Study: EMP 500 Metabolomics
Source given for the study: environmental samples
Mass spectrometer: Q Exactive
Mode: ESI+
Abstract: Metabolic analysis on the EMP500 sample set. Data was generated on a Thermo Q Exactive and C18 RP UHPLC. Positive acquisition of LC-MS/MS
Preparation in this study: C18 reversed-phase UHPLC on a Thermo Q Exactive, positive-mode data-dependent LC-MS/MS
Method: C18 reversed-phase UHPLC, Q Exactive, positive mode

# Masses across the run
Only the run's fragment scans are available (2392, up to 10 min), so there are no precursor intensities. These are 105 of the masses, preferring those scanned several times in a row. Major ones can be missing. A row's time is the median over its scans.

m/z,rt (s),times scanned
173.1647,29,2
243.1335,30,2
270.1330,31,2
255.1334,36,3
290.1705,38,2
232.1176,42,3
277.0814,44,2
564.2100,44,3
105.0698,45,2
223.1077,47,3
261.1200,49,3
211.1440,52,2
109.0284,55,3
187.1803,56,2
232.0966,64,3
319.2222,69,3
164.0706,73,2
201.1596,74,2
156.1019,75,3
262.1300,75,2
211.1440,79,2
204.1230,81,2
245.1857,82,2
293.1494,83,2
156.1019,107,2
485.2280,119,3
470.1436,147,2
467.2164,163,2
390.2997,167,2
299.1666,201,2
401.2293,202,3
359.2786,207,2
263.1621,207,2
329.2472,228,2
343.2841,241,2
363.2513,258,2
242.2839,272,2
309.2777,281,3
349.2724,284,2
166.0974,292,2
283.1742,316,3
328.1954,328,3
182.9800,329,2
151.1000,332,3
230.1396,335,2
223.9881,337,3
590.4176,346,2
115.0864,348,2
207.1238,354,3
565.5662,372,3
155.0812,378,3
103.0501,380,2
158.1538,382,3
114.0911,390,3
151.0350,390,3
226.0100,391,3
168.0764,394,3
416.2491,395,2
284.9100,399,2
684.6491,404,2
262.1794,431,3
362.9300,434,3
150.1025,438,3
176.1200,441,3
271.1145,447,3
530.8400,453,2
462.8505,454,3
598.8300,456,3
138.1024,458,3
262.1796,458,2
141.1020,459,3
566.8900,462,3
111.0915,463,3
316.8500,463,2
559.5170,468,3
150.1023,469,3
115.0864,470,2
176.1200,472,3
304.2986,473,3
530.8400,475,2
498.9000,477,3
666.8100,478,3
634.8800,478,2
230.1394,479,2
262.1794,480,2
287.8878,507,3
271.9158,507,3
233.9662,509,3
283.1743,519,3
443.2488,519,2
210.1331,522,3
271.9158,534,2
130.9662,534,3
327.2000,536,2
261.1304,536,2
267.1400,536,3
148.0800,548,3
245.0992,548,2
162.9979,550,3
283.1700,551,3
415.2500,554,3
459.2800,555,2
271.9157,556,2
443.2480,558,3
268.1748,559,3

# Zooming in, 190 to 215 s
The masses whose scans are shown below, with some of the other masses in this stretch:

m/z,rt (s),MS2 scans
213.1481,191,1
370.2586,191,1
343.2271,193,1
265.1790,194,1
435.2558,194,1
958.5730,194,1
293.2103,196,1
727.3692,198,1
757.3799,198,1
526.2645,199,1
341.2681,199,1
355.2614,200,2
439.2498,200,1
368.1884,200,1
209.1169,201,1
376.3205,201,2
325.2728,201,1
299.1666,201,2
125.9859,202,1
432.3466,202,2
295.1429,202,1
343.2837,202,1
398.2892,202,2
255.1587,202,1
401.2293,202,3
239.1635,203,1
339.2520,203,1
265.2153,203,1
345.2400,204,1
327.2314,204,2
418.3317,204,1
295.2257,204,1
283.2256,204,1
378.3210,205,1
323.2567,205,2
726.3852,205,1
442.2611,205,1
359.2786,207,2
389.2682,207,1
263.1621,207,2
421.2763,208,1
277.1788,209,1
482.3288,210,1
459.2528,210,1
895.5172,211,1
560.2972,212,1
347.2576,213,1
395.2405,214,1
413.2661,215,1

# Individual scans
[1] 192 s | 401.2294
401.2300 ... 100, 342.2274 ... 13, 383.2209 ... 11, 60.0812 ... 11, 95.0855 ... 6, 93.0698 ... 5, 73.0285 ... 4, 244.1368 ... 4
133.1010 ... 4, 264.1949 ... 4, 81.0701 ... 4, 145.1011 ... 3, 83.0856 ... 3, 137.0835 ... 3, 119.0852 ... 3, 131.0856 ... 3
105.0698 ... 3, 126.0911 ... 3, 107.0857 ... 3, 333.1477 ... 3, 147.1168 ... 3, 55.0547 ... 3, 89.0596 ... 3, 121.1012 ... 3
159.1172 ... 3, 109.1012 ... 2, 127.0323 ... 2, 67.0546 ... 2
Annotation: Best ion formula, uncertain: C22H34NaO5+. Confidence 0.58.
Assigned peaks:
  55.0547 C4H7+
  67.0546 C5H7+
  73.0285 C3H5O2+
  81.0701 C6H9+
  83.0856 C6H11+
  93.0698 C7H9+
  95.0855 C7H11+
  105.0698 C8H9+
  107.0857 C8H11+
  109.1012 C8H13+
  119.0852 C9H11+
  121.1012 C9H13+
  131.0856 C10H11+
  133.1010 C10H13+
  145.1011 C11H13+
  147.1168 C11H15+
  159.1172 C12H15+
  383.2209 C22H32NaO4+ (H2O lost)
  401.2300 precursor

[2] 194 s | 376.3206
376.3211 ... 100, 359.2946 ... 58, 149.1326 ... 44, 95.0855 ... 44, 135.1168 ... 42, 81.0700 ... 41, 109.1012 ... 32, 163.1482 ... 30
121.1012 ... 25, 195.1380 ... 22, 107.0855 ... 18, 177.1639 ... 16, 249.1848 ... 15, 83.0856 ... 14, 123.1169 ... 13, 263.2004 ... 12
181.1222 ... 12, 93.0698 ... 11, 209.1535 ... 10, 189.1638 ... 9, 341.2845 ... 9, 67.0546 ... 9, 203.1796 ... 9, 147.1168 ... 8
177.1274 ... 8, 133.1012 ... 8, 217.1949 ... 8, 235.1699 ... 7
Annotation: Ion formula C24H42NO2+; adduct and structure open. Confidence 1.00.
Assigned peaks:
  67.0546 C5H7+
  81.0700 C6H9+
  83.0856 C6H11+
  93.0698 C7H9+
  95.0855 C7H11+
  107.0855 C8H11+
  109.1012 C8H13+
  121.1012 C9H13+
  123.1169 C9H15+
  133.1012 C10H13+
  135.1168 C10H15+
  147.1168 C11H15+
  149.1326 C11H17+
  163.1482 C12H19+
  177.1274 C12H17O+
  177.1639 C13H21+
  181.1222 C11H17O2+
  189.1638 C14H21+
  195.1380 C12H19O2+
  203.1796 C15H23+
  209.1535 C13H21O2+
  217.1949 C16H25+
  235.1699 C15H23O2+
  249.1848 C16H25O2+
  263.2004 C17H27O2+
  341.2845 C24H37O+ (H2O + NH3 lost)
  359.2946 C24H39O2+ (NH3 lost)
  376.3211 precursor

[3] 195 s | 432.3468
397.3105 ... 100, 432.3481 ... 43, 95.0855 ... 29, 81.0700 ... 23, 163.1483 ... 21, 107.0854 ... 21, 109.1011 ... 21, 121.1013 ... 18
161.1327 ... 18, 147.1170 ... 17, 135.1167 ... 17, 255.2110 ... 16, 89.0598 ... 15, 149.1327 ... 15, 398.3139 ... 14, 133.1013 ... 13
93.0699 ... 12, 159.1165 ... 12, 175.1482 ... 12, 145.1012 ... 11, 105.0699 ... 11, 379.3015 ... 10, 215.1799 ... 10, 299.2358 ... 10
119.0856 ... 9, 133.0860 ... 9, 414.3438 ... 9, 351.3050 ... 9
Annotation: Ion formula C27H46NO3+; adduct and structure open. Confidence 1.00.
Assigned peaks:
  81.0700 C6H9+
  93.0699 C7H9+
  95.0855 C7H11+
  105.0699 C8H9+
  107.0854 C8H11+
  109.1011 C8H13+
  119.0856 C9H11+
  121.1013 C9H13+
  133.1013 C10H13+
  135.1167 C10H15+
  145.1012 C11H13+
  147.1170 C11H15+
  149.1327 C11H17+
  159.1165 C12H15+
  161.1327 C12H17+
  163.1483 C12H19+
  175.1482 C13H19+
  215.1799 C16H23+
  255.2110 C19H27+
  299.2358 C21H31O+
  351.3050 C26H39+
  397.3105 C27H41O2+ (H2O + NH3 lost)
  432.3481 precursor

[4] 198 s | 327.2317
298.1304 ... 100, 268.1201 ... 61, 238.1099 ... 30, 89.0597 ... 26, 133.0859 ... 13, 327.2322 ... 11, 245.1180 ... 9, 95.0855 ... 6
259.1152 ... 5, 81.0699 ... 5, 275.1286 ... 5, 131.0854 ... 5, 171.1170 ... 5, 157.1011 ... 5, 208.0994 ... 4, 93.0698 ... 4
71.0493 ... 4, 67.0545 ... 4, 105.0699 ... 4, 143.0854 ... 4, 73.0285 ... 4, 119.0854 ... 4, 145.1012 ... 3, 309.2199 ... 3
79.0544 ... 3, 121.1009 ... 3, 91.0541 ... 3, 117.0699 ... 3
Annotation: Best ion formula, uncertain: C22H31O2+. Some main peaks are unassigned, so the spectrum may be mixed.

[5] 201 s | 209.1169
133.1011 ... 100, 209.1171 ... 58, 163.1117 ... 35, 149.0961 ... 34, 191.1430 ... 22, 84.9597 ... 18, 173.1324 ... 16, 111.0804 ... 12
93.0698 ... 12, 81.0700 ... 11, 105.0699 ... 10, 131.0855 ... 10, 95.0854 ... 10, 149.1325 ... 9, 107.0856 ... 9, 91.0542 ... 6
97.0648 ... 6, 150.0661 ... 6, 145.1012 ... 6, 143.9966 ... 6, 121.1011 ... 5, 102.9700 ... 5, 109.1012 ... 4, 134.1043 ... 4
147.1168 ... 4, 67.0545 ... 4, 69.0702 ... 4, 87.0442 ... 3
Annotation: Ion formula C12H17O3+; adduct and structure open. Confidence 0.99.
Assigned peaks:
  81.0700 C6H9+
  91.0542 C7H7+
  93.0698 C7H9+
  95.0854 C7H11+
  97.0648 C6H9O+
  105.0699 C8H9+
  107.0856 C8H11+
  109.1012 C8H13+
  111.0804 C7H11O+ (C5H6O2 lost)
  121.1011 C9H13+ (C3H4O3 lost)
  131.0855 C10H11+ (C2H6O3 lost)
  133.1011 C10H13+ (C2H4O3 lost)
  145.1012 C11H13+ (CH2O2 + H2O lost)
  147.1168 C11H15+ (CH2O3 lost)
  149.0961 C10H13O+ (C2H4O2 lost)
  163.1117 C11H15O+ (CH2O2 lost)
  209.1171 precursor

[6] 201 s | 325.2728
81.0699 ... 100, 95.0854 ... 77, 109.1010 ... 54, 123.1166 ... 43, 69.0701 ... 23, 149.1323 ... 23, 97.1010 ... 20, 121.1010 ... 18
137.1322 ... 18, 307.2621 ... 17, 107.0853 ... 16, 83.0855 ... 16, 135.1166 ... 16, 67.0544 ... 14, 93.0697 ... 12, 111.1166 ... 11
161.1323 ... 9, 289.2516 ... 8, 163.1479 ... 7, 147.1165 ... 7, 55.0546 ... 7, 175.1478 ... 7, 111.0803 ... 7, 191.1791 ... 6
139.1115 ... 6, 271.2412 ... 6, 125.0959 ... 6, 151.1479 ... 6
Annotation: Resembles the [M+H]+ spectrum of FA 20:2 (m/z 309.2788); the precursor differs by +O. (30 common, 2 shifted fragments) That gives C20H36O3 ([M+H]+). Most simply an extra oxygen (hydroxylated or oxidized form), position undetermined. The scaffold is a hypothesis.
Assigned peaks:
  67.0544 C5H7+
  81.0699 C6H9+
  83.0855 C6H11+
  93.0697 C7H9+
  95.0854 C7H11+
  97.1010 C7H13+
  107.0853 C8H11+
  109.1010 C8H13+
  111.0803 C7H11O+
  111.1166 C8H15+
  121.1010 C9H13+
  123.1166 C9H15+
  125.0959 C8H13O+
  135.1166 C10H15+
  137.1322 C10H17+
  139.1115 C9H15O+
  147.1165 C11H15+
  149.1323 C11H17+
  151.1479 C11H19+
  161.1323 C12H17+
  163.1479 C12H19+
  175.1478 C13H19+
  191.1791 C14H23+
  289.2516 C20H33O+ (2 H2O lost)
  307.2621 C20H35O2+ (H2O lost)

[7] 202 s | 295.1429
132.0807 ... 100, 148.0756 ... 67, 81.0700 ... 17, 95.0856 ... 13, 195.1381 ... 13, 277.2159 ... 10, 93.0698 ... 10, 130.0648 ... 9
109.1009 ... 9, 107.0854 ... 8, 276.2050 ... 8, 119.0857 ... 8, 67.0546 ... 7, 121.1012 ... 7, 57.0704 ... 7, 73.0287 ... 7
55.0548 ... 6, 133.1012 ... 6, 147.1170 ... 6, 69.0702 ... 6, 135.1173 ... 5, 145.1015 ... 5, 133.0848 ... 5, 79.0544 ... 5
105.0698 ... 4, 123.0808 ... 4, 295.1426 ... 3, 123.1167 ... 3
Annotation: The ion at 148.0756 would be the monomer if this is a proton-bound dimer. By mass alone: 147.1170 C11H15+, 135.1173 C10H15+, 133.1012 C10H13+, 132.0807 C9H10N+, 130.0648 C9H8N+, 121.1012 C9H13+, 119.0857 C9H11+, 109.1009 C8H13+, 107.0854 C8H11+, 95.0856 C7H11+, 93.0698 C7H9+, 81.0700 C6H9+, 73.0287 C3H5O2+, 69.0702 C5H9+, 67.0546 C5H7+, 57.0704 C4H9+, 55.0548 C4H7+. Formula candidates: C18H19N2O2+ 0.26.

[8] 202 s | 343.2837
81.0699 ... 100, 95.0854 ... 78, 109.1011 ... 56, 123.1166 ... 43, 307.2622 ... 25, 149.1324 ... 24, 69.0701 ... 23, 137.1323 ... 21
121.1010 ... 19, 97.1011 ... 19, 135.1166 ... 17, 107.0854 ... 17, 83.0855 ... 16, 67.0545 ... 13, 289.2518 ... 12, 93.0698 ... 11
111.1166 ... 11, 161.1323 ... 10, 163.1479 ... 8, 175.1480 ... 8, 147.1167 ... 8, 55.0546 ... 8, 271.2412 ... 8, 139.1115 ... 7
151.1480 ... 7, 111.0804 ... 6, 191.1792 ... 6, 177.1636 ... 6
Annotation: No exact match. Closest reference: FA 20:2 ([M+H]+ 309.2788), shifted by +34.0055 (+H2O2). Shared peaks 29, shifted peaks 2. So [M+H]+ of C20H38O4. Reads as two hydroxyls across a double bond. Treat the relationship as a lead only.
Assigned peaks:
  67.0545 C5H7+
  81.0699 C6H9+
  83.0855 C6H11+
  93.0698 C7H9+
  95.0854 C7H11+
  97.1011 C7H13+
  107.0854 C8H11+
  109.1011 C8H13+
  111.0804 C7H11O+
  111.1166 C8H15+
  121.1010 C9H13+
  123.1166 C9H15+
  135.1166 C10H15+
  137.1323 C10H17+
  147.1167 C11H15+
  149.1324 C11H17+
  151.1480 C11H19+
  161.1323 C12H17+
  163.1479 C12H19+
  175.1480 C13H19+
  177.1636 C13H21+
  307.2622 C20H35O2+ (2 H2O lost)

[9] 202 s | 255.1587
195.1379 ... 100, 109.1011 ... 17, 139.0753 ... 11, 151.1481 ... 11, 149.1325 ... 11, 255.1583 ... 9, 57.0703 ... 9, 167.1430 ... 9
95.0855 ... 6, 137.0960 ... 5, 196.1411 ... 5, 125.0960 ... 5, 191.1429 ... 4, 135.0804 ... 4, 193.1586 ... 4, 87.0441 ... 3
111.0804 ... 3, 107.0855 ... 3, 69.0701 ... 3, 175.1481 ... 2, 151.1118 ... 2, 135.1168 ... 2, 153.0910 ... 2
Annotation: Ion formula C14H23O4+; adduct and structure open. Confidence 0.99.
Assigned peaks:
  57.0703 C4H9+
  95.0855 C7H11+
  109.1011 C8H13+
  125.0960 C8H13O+
  137.0960 C9H13O+
  139.0753 C8H11O2+
  149.1325 C11H17+
  151.1481 C11H19+
  167.1430 C11H19O+ (C3H4O3 lost)
  195.1379 C12H19O2+ (C2H4O2 lost)
  255.1583 precursor

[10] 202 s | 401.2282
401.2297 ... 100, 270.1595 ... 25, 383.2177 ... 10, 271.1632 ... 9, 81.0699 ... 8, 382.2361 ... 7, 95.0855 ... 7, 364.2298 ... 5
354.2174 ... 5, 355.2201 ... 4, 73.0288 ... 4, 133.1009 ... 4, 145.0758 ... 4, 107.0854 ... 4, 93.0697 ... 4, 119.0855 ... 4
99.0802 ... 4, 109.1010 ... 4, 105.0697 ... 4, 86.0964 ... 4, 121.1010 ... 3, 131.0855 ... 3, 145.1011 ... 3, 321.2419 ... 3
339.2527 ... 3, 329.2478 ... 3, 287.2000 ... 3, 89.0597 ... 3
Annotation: Precursor loses H2O to 383.2177. By mass alone: 145.1011 C11H13+, 145.0758 C9H9N2+, 133.1009 C10H13+, 131.0855 C10H11+, 121.1010 C9H13+, 119.0855 C9H11+, 109.1010 C8H13+, 107.0854 C8H11+, 105.0697 C8H9+, 95.0855 C7H11+, 93.0697 C7H9+, 89.0597 C4H9O2+, 86.0964 C5H12N+, 81.0699 C6H9+, 73.0288 C3H5O2+. Formula candidates: C20H29N6O3+ 0.09.

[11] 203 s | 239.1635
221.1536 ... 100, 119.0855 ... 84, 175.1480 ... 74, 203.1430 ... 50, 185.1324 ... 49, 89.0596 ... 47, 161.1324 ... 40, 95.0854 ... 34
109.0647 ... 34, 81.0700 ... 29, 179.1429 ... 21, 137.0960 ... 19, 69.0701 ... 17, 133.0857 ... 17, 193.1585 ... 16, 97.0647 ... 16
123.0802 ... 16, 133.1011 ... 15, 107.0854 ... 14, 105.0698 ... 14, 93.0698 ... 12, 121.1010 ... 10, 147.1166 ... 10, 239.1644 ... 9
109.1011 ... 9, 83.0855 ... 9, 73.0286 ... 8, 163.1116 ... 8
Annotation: Ion formula C14H23O3+; adduct and structure open. Confidence 1.00.
Assigned peaks:
  69.0701 C5H9+
  73.0286 C3H5O2+
  81.0700 C6H9+
  83.0855 C6H11+
  93.0698 C7H9+
  95.0854 C7H11+
  97.0647 C6H9O+
  105.0698 C8H9+
  107.0854 C8H11+
  109.0647 C7H9O+
  109.1011 C8H13+
  119.0855 C9H11+
  121.1010 C9H13+
  123.0802 C8H11O+
  133.1011 C10H13+
  137.0960 C9H13O+
  147.1166 C11H15+ (C3H8O3 lost)
  161.1324 C12H17+ (C2H6O3 lost)
  163.1116 C11H15O+ (C3H8O2 lost)
  175.1480 C13H19+ (CH2O2 + H2O lost)
  179.1429 C12H19O+ (C2H4O2 lost)
  185.1324 C14H17+ (3 H2O lost)
  193.1585 C13H21O+ (CH2O2 lost)
  203.1430 C14H19O+ (2 H2O lost)
  221.1536 C14H21O2+ (H2O lost)
  239.1644 precursor

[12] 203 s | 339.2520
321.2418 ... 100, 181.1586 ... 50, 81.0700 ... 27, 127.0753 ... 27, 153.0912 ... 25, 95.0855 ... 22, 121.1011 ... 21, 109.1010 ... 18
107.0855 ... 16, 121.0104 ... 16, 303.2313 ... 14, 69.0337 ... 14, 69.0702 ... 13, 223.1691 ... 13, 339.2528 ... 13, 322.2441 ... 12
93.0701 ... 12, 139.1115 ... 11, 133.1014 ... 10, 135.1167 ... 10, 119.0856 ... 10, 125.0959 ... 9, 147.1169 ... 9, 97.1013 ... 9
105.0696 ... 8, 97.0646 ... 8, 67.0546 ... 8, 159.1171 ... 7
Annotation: Ion formula C20H35O4+; adduct and structure open. Confidence 0.99.
Assigned peaks:
  67.0546 C5H7+
  69.0337 C4H5O+
  69.0702 C5H9+
  81.0700 C6H9+
  93.0701 C7H9+
  95.0855 C7H11+
  97.0646 C6H9O+
  97.1013 C7H13+
  105.0696 C8H9+
  107.0855 C8H11+
  109.1010 C8H13+
  119.0856 C9H11+
  121.1011 C9H13+
  125.0959 C8H13O+
  127.0753 C7H11O2+
  133.1014 C10H13+
  135.1167 C10H15+
  139.1115 C9H15O+
  147.1169 C11H15+
  153.0912 C9H13O2+
  159.1171 C12H15+
  181.1586 C12H21O+
  223.1691 C14H23O2+
  303.2313 C20H31O2+ (2 H2O lost)
  321.2418 C20H33O3+ (H2O lost)
  339.2528 precursor

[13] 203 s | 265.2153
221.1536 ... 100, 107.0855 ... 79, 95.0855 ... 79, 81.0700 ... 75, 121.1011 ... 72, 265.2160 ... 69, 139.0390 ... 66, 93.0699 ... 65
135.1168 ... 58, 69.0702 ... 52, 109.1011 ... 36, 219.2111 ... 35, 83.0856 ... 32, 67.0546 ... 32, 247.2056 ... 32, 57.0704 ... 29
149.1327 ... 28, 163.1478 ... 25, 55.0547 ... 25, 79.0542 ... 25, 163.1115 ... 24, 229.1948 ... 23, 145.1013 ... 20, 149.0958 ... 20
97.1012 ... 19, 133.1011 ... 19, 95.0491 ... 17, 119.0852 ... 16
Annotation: Ion formula C17H29O2+; adduct and structure open. Confidence 1.00.
Assigned peaks:
  55.0547 C4H7+
  57.0704 C4H9+
  67.0546 C5H7+
  69.0702 C5H9+
  79.0542 C6H7+
  81.0700 C6H9+
  83.0856 C6H11+
  93.0699 C7H9+
  95.0491 C6H7O+
  95.0855 C7H11+
  97.1012 C7H13+
  107.0855 C8H11+
  109.1011 C8H13+
  119.0852 C9H11+
  121.1011 C9H13+
  133.1011 C10H13+
  135.1168 C10H15+
  145.1013 C11H13+
  149.0958 C10H13O+
  149.1327 C11H17+
  163.1115 C11H15O+
  163.1478 C12H19+
  219.2111 C16H27+ (CH2O2 lost)
  221.1536 C14H21O2+ (C3H8 lost)
  229.1948 C17H25+ (2 H2O lost)
  247.2056 C17H27O+ (H2O lost)
  265.2160 precursor

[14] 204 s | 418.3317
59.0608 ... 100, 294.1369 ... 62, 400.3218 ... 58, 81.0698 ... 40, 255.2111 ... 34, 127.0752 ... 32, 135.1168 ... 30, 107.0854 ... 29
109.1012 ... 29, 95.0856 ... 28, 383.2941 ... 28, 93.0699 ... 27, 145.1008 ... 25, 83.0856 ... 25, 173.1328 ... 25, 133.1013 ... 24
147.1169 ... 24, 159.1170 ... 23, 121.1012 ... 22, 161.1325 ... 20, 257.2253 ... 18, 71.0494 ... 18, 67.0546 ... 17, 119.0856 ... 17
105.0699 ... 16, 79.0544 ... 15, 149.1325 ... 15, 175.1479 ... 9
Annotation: Ion formula C26H44NO3+; adduct and structure open. A better scan would help confirm this. Confidence 0.92.
Assigned peaks:
  67.0546 C5H7+
  71.0494 C4H7O+
  79.0544 C6H7+
  81.0698 C6H9+
  83.0856 C6H11+
  93.0699 C7H9+
  95.0856 C7H11+
  105.0699 C8H9+
  107.0854 C8H11+
  109.1012 C8H13+
  119.0856 C9H11+
  121.1012 C9H13+
  127.0752 C7H11O2+
  133.1013 C10H13+
  135.1168 C10H15+
  145.1008 C11H13+
  147.1169 C11H15+
  149.1325 C11H17+
  159.1170 C12H15+
  161.1325 C12H17+
  173.1328 C13H17+
  175.1479 C13H19+
  255.2111 C19H27+
  257.2253 C19H29+
  383.2941 C26H39O2+ (H2O + NH3 lost)
  400.3218 C26H42NO2+ (H2O lost)

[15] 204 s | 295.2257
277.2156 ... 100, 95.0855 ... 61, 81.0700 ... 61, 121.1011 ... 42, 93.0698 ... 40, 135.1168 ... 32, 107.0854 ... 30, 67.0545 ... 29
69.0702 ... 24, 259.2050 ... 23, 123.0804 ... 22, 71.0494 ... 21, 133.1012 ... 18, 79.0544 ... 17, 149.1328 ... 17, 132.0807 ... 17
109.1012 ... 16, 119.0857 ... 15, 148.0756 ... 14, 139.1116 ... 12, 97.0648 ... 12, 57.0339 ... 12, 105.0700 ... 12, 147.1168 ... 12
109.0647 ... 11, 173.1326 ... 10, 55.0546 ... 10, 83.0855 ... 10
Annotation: Ion formula C18H31O3+; adduct and structure open. Confidence 1.00.
Assigned peaks:
  55.0546 C4H7+
  57.0339 C3H5O+
  67.0545 C5H7+
  69.0702 C5H9+
  71.0494 C4H7O+
  79.0544 C6H7+
  81.0700 C6H9+
  83.0855 C6H11+
  93.0698 C7H9+
  95.0855 C7H11+
  97.0648 C6H9O+
  105.0700 C8H9+
  107.0854 C8H11+
  109.0647 C7H9O+
  109.1012 C8H13+
  119.0857 C9H11+
  121.1011 C9H13+
  123.0804 C8H11O+
  133.1012 C10H13+
  135.1168 C10H15+
  139.1116 C9H15O+
  147.1168 C11H15+
  149.1328 C11H17+
  259.2050 C18H27O+ (2 H2O lost)
  277.2156 C18H29O2+ (H2O lost)

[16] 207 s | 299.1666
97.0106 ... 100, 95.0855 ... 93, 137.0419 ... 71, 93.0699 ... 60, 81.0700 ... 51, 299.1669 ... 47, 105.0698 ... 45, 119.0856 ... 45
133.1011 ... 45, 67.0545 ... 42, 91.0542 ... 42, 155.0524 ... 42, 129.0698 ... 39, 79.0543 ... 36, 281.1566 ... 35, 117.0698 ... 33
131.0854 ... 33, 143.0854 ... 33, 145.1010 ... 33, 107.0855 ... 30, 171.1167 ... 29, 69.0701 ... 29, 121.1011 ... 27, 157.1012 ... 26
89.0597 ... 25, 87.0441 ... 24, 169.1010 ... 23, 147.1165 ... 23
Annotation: Best ion formula, uncertain: C16H27O3S+. Confidence 0.53.
Assigned peaks:
  67.0545 C5H7+
  69.0701 C5H9+
  79.0543 C6H7+
  81.0700 C6H9+
  87.0441 C4H7O2+
  91.0542 C7H7+
  93.0699 C7H9+
  95.0855 C7H11+
  97.0106 C5H5S+
  105.0698 C8H9+
  107.0855 C8H11+
  117.0698 C9H9+
  119.0856 C9H11+
  121.1011 C9H13+
  129.0698 C10H9+
  131.0854 C10H11+
  133.1011 C10H13+
  137.0419 C8H9S+
  143.0854 C11H11+
  145.1010 C11H13+
  147.1165 C11H15+
  155.0524 C8H11OS+
  157.1012 C12H13+
  169.1010 C13H13+
  171.1167 C13H15+
  281.1566 C16H25O2S+ (H2O lost)
  299.1669 precursor

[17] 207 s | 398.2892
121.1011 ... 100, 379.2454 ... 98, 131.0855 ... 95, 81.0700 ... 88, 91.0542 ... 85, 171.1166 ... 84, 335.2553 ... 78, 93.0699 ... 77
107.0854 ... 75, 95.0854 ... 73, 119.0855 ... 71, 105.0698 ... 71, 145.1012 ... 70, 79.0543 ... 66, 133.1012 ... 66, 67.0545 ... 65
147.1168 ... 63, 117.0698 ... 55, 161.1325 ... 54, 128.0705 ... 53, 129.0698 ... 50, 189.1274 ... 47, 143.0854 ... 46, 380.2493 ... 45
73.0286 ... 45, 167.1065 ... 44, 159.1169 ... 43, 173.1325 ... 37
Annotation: Ion formula C22H40NO5+; adduct and structure open. Confidence 1.00.
Assigned peaks:
  67.0545 C5H7+
  73.0286 C3H5O2+
  79.0543 C6H7+
  81.0700 C6H9+
  91.0542 C7H7+
  93.0699 C7H9+
  95.0854 C7H11+
  105.0698 C8H9+
  107.0854 C8H11+
  117.0698 C9H9+
  119.0855 C9H11+
  121.1011 C9H13+
  129.0698 C10H9+
  131.0855 C10H11+
  133.1012 C10H13+
  143.0854 C11H11+
  145.1012 C11H13+
  147.1168 C11H15+
  159.1169 C12H15+
  161.1325 C12H17+
  167.1065 C10H15O2+
  171.1166 C13H15+
  173.1325 C13H17+
  189.1274 C13H17O+

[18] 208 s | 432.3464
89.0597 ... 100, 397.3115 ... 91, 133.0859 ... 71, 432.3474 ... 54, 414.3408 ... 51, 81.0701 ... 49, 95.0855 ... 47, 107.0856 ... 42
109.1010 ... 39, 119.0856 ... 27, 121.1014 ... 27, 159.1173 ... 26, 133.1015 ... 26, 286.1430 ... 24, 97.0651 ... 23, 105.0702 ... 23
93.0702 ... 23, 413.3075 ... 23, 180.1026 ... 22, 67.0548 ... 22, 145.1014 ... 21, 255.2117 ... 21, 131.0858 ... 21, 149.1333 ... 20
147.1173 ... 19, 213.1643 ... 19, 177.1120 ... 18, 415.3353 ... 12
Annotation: Ion formula C27H46NO3+; adduct and structure open. Confidence 0.99.
Assigned peaks:
  67.0548 C5H7+
  81.0701 C6H9+
  93.0702 C7H9+
  95.0855 C7H11+
  97.0651 C6H9O+
  105.0702 C8H9+
  107.0856 C8H11+
  109.1010 C8H13+
  119.0856 C9H11+
  121.1014 C9H13+
  131.0858 C10H11+
  133.1015 C10H13+
  145.1014 C11H13+
  147.1173 C11H15+
  149.1333 C11H17+
  159.1173 C12H15+
  180.1026 C10H14NO2+
  213.1643 C16H21+
  255.2117 C19H27+
  397.3115 C27H41O2+ (H2O + NH3 lost)
  432.3474 precursor

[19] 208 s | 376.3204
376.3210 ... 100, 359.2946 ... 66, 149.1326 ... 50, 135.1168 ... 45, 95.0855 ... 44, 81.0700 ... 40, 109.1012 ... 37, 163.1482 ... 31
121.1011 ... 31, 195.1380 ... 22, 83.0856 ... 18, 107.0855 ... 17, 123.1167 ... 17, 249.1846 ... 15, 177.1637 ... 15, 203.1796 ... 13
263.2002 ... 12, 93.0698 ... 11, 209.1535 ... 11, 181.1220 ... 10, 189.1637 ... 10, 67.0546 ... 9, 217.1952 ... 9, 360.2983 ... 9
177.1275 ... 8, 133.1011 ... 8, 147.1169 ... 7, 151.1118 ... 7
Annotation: Ion formula C24H42NO2+; adduct and structure open. Confidence 1.00.
Assigned peaks:
  67.0546 C5H7+
  81.0700 C6H9+
  83.0856 C6H11+
  93.0698 C7H9+
  95.0855 C7H11+
  107.0855 C8H11+
  109.1012 C8H13+
  121.1011 C9H13+
  123.1167 C9H15+
  133.1011 C10H13+
  135.1168 C10H15+
  147.1169 C11H15+
  149.1326 C11H17+
  151.1118 C10H15O+
  163.1482 C12H19+
  177.1275 C12H17O+
  177.1637 C13H21+
  181.1220 C11H17O2+
  189.1637 C14H21+
  195.1380 C12H19O2+
  203.1796 C15H23+
  209.1535 C13H21O2+
  217.1952 C16H25+
  249.1846 C16H25O2+
  263.2002 C17H27O2+
  359.2946 C24H39O2+ (NH3 lost)
  376.3210 precursor

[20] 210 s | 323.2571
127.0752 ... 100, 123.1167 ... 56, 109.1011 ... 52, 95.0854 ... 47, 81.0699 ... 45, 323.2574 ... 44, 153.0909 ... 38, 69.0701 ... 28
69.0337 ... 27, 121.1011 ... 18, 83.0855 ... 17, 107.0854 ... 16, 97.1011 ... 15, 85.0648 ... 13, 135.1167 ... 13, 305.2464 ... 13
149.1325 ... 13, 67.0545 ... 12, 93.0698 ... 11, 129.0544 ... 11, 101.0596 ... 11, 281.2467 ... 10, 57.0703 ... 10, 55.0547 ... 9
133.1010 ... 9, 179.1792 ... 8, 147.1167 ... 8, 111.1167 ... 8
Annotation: Ion formula C20H35O3+; adduct and structure open. Confidence 0.97.
Assigned peaks:
  55.0547 C4H7+
  57.0703 C4H9+
  67.0545 C5H7+
  69.0337 C4H5O+
  69.0701 C5H9+
  81.0699 C6H9+
  83.0855 C6H11+
  85.0648 C5H9O+
  93.0698 C7H9+
  95.0854 C7H11+
  97.1011 C7H13+
  101.0596 C5H9O2+
  107.0854 C8H11+
  109.1011 C8H13+
  111.1167 C8H15+
  121.1011 C9H13+
  123.1167 C9H15+
  127.0752 C7H11O2+
  129.0544 C6H9O3+
  133.1010 C10H13+
  135.1167 C10H15+
  147.1167 C11H15+
  149.1325 C11H17+
  153.0909 C9H13O2+
  179.1792 C13H23+
  281.2467 C18H33O2+ (C2H2O lost)
  305.2464 C20H33O2+ (H2O lost)
  323.2574 precursor

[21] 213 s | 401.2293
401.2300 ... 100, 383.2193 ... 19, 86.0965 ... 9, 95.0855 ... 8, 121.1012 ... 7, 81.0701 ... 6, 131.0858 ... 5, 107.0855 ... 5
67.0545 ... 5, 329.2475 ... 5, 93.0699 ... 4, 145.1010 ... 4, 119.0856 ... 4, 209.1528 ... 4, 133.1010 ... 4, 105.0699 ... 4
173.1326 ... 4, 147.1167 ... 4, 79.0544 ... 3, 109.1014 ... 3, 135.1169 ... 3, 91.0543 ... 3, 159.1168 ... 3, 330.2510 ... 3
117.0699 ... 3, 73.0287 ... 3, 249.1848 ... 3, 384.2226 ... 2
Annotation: Precursor loses H2O to 383.2193. By mass alone: 173.1326 C13H17+, 159.1168 C12H15+, 147.1167 C11H15+, 145.1010 C11H13+, 135.1169 C10H15+, 133.1010 C10H13+, 131.0858 C10H11+, 121.1012 C9H13+, 119.0856 C9H11+, 117.0699 C9H9+, 109.1014 C8H13+, 107.0855 C8H11+, 105.0699 C8H9+, 95.0855 C7H11+, 93.0699 C7H9+, 91.0543 C7H7+, 86.0965 C5H12N+, 81.0701 C6H9+, 79.0544 C6H7+, 73.0287 C3H5O2+, 67.0545 C5H7+. Possible markers: 91.0543 (benzyl or tropylium), 86.0965 (leucine or isoleucine immonium). Formula candidates: C19H33N2O7+ 0.21.

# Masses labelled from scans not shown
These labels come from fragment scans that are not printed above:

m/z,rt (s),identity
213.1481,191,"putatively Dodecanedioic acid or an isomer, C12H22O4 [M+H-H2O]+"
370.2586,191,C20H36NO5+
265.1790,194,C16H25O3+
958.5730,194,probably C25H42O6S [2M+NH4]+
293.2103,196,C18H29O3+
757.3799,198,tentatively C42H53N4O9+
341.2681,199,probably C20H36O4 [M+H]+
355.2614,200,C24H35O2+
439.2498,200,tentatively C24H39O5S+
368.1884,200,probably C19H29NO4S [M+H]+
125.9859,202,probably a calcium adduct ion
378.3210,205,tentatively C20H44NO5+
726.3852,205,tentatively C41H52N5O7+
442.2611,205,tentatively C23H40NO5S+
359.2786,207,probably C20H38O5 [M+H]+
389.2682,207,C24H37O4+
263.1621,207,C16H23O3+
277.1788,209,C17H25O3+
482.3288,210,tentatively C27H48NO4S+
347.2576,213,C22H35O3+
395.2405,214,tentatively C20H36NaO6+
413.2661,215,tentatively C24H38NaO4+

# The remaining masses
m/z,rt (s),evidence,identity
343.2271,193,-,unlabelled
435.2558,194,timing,probably [M+H-2H2O]+ of the molecule that gives 958.5730 (C25H42O6S)
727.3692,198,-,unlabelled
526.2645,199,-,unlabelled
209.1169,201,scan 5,C12H17O3+
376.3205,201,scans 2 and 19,C24H42NO2+
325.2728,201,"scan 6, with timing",probably [M+H-H2O]+ of the molecule that gives 343.2837 (C20H38O4)
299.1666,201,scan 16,tentatively C16H27O3S+
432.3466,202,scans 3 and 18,C27H46NO3+
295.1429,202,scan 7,unlabelled
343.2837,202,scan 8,probably C20H38O4 [M+H]+
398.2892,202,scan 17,C22H40NO5+
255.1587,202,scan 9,C14H23O4+
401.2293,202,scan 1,tentatively C22H34NaO5+
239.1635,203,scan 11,C14H23O3+
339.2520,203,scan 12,C20H35O4+
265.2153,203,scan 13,C17H29O2+
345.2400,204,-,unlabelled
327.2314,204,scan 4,tentatively C22H31O2+ (the spectrum may be mixed)
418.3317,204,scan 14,probably C26H44NO3+
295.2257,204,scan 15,C18H31O3+
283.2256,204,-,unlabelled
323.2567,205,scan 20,C20H35O3+
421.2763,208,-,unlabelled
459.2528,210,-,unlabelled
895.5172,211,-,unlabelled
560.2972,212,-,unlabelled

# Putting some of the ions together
- At 194 s, 2 masses probably come from one molecule, C25H42O6S: 958.5730 [2M+NH4]+ and 435.2558 [M+H-2H2O]+.
- At 202 s, 2 masses probably come from one molecule, C20H38O4: 343.2837 [M+H]+ and 325.2728 [M+H-H2O]+.